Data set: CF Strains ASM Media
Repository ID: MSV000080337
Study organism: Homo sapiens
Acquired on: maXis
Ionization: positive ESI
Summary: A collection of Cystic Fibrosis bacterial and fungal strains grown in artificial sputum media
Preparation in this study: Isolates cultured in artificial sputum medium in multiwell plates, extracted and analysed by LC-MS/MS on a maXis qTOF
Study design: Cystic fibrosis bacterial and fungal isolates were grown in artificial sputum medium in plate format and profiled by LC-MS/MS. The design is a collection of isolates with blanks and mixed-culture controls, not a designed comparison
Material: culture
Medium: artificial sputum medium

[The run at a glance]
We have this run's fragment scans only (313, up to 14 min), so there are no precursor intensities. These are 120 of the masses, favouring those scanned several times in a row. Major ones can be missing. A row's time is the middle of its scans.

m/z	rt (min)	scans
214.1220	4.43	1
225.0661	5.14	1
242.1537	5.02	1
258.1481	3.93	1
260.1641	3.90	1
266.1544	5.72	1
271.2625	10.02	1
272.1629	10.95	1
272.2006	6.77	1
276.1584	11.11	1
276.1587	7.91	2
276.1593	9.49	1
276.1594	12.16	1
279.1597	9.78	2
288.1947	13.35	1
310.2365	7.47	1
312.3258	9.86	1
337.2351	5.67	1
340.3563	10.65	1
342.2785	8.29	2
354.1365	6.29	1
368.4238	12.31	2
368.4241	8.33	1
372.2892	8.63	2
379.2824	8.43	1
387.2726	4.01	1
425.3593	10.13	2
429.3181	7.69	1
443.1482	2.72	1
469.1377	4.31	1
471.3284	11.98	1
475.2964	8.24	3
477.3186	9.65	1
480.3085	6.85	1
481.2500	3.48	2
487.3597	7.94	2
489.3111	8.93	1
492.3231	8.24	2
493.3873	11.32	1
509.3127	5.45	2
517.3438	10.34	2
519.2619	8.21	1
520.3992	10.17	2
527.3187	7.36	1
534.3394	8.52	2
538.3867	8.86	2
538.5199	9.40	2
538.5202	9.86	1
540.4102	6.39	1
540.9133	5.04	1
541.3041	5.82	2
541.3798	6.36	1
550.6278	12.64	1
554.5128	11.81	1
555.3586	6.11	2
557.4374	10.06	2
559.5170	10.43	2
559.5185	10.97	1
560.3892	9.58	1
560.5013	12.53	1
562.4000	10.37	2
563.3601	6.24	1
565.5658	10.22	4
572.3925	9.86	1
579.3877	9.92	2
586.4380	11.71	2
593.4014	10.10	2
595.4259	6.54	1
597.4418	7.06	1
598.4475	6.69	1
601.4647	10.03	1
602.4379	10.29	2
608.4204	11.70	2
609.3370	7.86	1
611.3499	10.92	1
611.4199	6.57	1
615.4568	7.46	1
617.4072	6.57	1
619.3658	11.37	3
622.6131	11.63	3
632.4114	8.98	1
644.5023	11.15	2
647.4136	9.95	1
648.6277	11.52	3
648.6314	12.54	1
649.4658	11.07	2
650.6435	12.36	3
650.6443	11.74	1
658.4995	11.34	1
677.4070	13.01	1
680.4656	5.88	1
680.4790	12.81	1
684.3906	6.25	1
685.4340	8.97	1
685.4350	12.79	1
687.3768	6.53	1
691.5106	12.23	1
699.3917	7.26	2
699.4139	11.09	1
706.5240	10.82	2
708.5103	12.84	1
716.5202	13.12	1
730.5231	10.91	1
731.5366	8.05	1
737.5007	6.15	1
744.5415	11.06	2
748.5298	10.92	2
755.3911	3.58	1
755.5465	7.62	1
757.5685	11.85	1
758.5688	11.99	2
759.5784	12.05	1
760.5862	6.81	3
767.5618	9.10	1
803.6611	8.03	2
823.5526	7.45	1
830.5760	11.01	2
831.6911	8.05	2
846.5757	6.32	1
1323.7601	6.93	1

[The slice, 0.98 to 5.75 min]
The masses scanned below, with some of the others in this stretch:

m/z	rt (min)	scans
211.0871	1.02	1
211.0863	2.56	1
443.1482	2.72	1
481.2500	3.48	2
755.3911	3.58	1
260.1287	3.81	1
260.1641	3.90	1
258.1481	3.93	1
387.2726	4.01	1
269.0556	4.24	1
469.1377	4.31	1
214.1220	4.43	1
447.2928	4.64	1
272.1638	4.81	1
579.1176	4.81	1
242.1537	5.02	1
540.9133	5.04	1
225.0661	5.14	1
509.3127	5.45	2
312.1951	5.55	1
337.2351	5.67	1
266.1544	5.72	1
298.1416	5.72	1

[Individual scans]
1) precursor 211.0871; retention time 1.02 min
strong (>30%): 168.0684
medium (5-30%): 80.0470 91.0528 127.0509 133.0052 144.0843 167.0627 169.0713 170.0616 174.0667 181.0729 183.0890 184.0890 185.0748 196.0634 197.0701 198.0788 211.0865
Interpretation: Ion C13H11N2O+, likely [M+H]+ of C13H10N2O; structure open.

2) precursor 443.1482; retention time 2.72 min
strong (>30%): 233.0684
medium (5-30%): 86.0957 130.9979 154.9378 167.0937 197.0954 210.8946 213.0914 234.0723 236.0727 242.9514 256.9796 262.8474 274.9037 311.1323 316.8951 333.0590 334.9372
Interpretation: [2M+Na]+ of C13H10N2O; best candidate, uncertain: Pyocyanin, C[n+]1c2ccccc2nc2c([O-])cccc21. This ion alone may not settle the call.
Peak assignments: 167.0937 = C7H11N4O+; 213.0914 = C14H13O2+; 233.0684 = C13H10N2NaO+; 236.0727 = C15H10NO2+

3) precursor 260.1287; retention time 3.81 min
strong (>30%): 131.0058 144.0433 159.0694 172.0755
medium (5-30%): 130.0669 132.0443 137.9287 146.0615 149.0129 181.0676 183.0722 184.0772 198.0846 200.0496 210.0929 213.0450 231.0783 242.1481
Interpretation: Ion C15H18NO3+, likely [M+H]+ of C15H17NO3; structure open. Some main peaks are unassigned, so the spectrum may be mixed.

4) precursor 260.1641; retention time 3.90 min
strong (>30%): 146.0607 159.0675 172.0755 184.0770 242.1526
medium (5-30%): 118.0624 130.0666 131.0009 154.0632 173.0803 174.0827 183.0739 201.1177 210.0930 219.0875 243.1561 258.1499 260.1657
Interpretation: Losses from the precursor: H2O to 242.1526. Tentative formulas, best first: C16H22NO2+, score 0.87. The first would be C16H21NO2 as [M+H]+. If C16H22NO2+: assigned product ions: 242.1526 C16H20NO+, 172.0755 C11H10NO+, 146.0607 C9H8NO+. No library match.

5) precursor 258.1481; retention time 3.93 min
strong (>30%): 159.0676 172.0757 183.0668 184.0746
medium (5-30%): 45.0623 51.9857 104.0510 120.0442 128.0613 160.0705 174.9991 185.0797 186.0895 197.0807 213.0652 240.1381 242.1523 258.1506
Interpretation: Losses from the precursor: H2O to 240.1381. Tentative formulas, best first: C16H20NO2+, score 0.94. The first would be C16H19NO2 as [M+H]+. If C16H20NO2+: peaks explained: 240.1381 C16H18NO+, 184.0746 C12H10NO+, 172.0757 C11H10NO+, 120.0442 C7H6NO+. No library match.

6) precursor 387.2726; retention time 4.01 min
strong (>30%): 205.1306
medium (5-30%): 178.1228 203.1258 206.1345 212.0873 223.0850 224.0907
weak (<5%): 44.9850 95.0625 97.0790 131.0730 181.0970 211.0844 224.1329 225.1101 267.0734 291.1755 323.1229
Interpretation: Composition C20H36N4NaO2+; not identified further. This scan alone may not settle the call.
Peak assignments: 178.1228 = C11H16NO+; 181.0970 = C9H13N2O2+; 203.1258 = C9H16N4Na+ loss of C11H20O2; 205.1306 = C10H18N2NaO+ loss of C10H18N2O

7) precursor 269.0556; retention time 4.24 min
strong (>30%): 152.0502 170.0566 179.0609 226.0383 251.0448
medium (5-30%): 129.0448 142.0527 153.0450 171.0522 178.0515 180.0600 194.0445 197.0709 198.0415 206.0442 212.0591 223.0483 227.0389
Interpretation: [M+H]+ of C14H8N2O4; probably Phenazine-1,6-dicarboxylic acid, O=C(O)c1cccc2nc3c(C(=O)O)cccc3nc12 or a near isomer. Likely class: Diazanaphthalenes.
Peak assignments: 129.0448 = C8H5N2+ loss of C6H4O4; 152.0502 = C11H6N+ loss of C3H3NO4; 179.0609 = C12H7N2+ loss of C2H2O4; 197.0709 = C12H9N2O+ loss of C2O3
Possible structures for C14H8N2O4 [M+H]+ (probability): Phenazine-1,6-dicarboxylic acid, O=C(O)c1cccc2nc3c(C(=O)O)cccc3nc12, p=50%; phenazine-1,9-dicarboxylic acid, O=C(O)c1cccc2nc3cccc(C(=O)O)c3nc12, p=4%; not listed, p=46%

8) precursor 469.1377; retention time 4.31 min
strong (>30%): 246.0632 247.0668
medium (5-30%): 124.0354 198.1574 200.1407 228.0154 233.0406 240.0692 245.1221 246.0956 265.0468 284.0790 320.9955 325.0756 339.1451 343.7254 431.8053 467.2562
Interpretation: Ion formula probably C26H18N6NaO2+. This ion alone may not settle the call.
Peak assignments: 246.0632 = C13H9N3NaO+; 284.0790 = C16H11N3NaO+ loss of C10H7N3O

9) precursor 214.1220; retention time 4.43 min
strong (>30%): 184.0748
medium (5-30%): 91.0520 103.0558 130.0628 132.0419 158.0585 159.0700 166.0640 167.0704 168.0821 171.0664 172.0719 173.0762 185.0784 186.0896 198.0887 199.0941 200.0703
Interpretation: Losses from the precursor: C2H4 to 186.0896, C4H8 to 158.0585. Tentative formulas, best first: C14H16NO+, score 0.31. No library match.

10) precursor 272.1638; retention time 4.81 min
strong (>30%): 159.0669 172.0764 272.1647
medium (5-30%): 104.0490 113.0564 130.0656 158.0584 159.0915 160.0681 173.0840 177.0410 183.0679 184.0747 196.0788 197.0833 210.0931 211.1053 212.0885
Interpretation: Ion C17H22NO2+, likely [M+H]+ of C17H21NO2; structure open.
Peak assignments: 104.0490 = C7H6N+ loss of C10H16O2; 130.0656 = C9H8N+ loss of C8H14O2; 172.0764 = C11H10NO+ loss of C6H12O; 184.0747 = C12H10NO+ loss of C5H12O; 210.0931 = C14H12NO+; 272.1647 = precursor

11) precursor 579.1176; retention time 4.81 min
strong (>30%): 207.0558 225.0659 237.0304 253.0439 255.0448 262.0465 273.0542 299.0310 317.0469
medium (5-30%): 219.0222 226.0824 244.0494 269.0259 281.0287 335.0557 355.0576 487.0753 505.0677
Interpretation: Ion formula probably C27H23N4O9S+. This scan alone may not settle the call.
Peak assignments: 226.0824 = C9H12N3O4+; 262.0465 = C11H8N3O5+; 269.0259 = C15H9O3S+; 487.0753 = C25H15N2O9+ loss of C2H8N2S; 505.0677 = C25H17N2O8S+ loss of C2H6N2O

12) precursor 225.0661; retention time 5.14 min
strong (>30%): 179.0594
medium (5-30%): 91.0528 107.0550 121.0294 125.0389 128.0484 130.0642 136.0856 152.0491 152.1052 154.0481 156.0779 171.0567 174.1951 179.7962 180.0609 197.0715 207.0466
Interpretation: [M+H]+ of C13H8N2O2; best candidate, uncertain: phenazine-1-carboxylic acid, O=C(O)c1cccc2nc3ccccc3nc12.
Peak assignments: 121.0294 = C7H5O2+ loss of C6H4N2; 128.0484 = C9H6N+ loss of C4H3NO2; 152.0491 = C11H6N+ loss of C2H3NO2; 171.0567 = C10H7N2O+ loss of C3H2O; 179.0594 = C12H7N2+ loss of CH2O2; 197.0715 = C12H9N2O+ loss of CO
Possible structures for C13H8N2O2 [M+H]+ (probability): phenazine-1-carboxylic acid, O=C(O)c1cccc2nc3ccccc3nc12, p=56%; 1,10-phenanthroline-2-carboxylic acid, O=C(O)c1ccc2ccc3cccnc3c2n1, p=4%; phenazine-2-carboxylic acid, O=C(O)c1ccc2nc3ccccc3nc2c1, p=4%; not listed, p=36%

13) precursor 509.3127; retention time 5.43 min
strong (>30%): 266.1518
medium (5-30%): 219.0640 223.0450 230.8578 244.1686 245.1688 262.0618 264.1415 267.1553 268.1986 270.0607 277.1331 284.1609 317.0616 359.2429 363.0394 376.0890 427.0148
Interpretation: [2M+Na]+ of C16H21NO; best candidate, uncertain: HHQ, CCCCCCCc1cc(=O)c2ccccc2[nH]1. This ion alone may not settle the call.
Peak assignments: 284.1609 = C16H23NNaO2+; 359.2429 = C23H32N2Na+ loss of C9H10O2

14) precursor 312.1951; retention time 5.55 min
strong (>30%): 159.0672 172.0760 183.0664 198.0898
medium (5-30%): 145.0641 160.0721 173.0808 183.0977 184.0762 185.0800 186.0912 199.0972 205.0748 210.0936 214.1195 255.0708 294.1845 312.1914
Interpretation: Ion C20H26NO2+, likely [M+H]+ of C20H25NO2; structure open.
Peak assignments: 145.0641 = C10H9O+ loss of C10H17NO; 172.0760 = C11H10NO+ loss of C9H16O; 184.0762 = C12H10NO+ loss of C8H16O; 186.0912 = C12H12NO+ loss of C8H14O; 198.0898 = C13H12NO+ loss of C7H14O; 294.1845 = C20H24NO+ loss of H2O

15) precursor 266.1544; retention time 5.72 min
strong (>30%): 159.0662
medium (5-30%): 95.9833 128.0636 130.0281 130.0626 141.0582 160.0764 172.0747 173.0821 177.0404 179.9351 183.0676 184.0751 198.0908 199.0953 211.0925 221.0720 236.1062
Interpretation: Ion formula probably C18H20NO+. Some main peaks are unassigned, so the spectrum may be mixed.

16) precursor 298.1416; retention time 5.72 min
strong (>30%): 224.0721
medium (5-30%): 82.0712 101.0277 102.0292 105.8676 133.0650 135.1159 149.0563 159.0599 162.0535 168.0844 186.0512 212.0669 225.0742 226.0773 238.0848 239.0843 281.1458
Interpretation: Ion C18H20NO3+, likely [M+H]+ of C18H19NO3; structure open. This scan alone may not settle the call.
Peak assignments: 133.0650 = C9H9O+ loss of C9H11NO2; 135.1159 = C10H15+ loss of C8H5NO3; 224.0721 = C14H10NO2+ loss of C4H10O; 238.0848 = C15H12NO2+ loss of C3H8O

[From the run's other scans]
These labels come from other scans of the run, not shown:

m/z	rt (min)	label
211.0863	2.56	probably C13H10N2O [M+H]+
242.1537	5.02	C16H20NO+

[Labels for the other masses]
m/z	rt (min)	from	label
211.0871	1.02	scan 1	probably C13H10N2O [M+H]+
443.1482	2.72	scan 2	tentatively Pyocyanin, C13H10N2O [2M+Na]+
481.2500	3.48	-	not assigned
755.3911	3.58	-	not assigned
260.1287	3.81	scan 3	probably C15H17NO3 [M+H]+ (the spectrum may be mixed)
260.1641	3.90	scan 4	not assigned
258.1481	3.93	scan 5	not assigned
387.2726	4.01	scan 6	probably C20H36N4NaO2+
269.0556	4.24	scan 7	likely Phenazine-1,6-dicarboxylic acid or an isomer, C14H8N2O4 [M+H]+
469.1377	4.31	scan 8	tentatively C26H18N6NaO2+
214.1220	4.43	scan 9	not assigned
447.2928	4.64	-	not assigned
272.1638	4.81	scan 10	probably C17H21NO2 [M+H]+
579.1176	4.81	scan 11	tentatively C27H23N4O9S+
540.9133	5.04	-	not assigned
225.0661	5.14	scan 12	tentatively phenazine-1-carboxylic acid, C13H8N2O2 [M+H]+
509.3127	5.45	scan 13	tentatively HHQ, C16H21NO [2M+Na]+
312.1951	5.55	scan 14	probably C20H25NO2 [M+H]+
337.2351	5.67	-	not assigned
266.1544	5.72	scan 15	tentatively C18H20NO+ (the spectrum may be mixed)
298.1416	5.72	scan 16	probably C18H19NO3 [M+H]+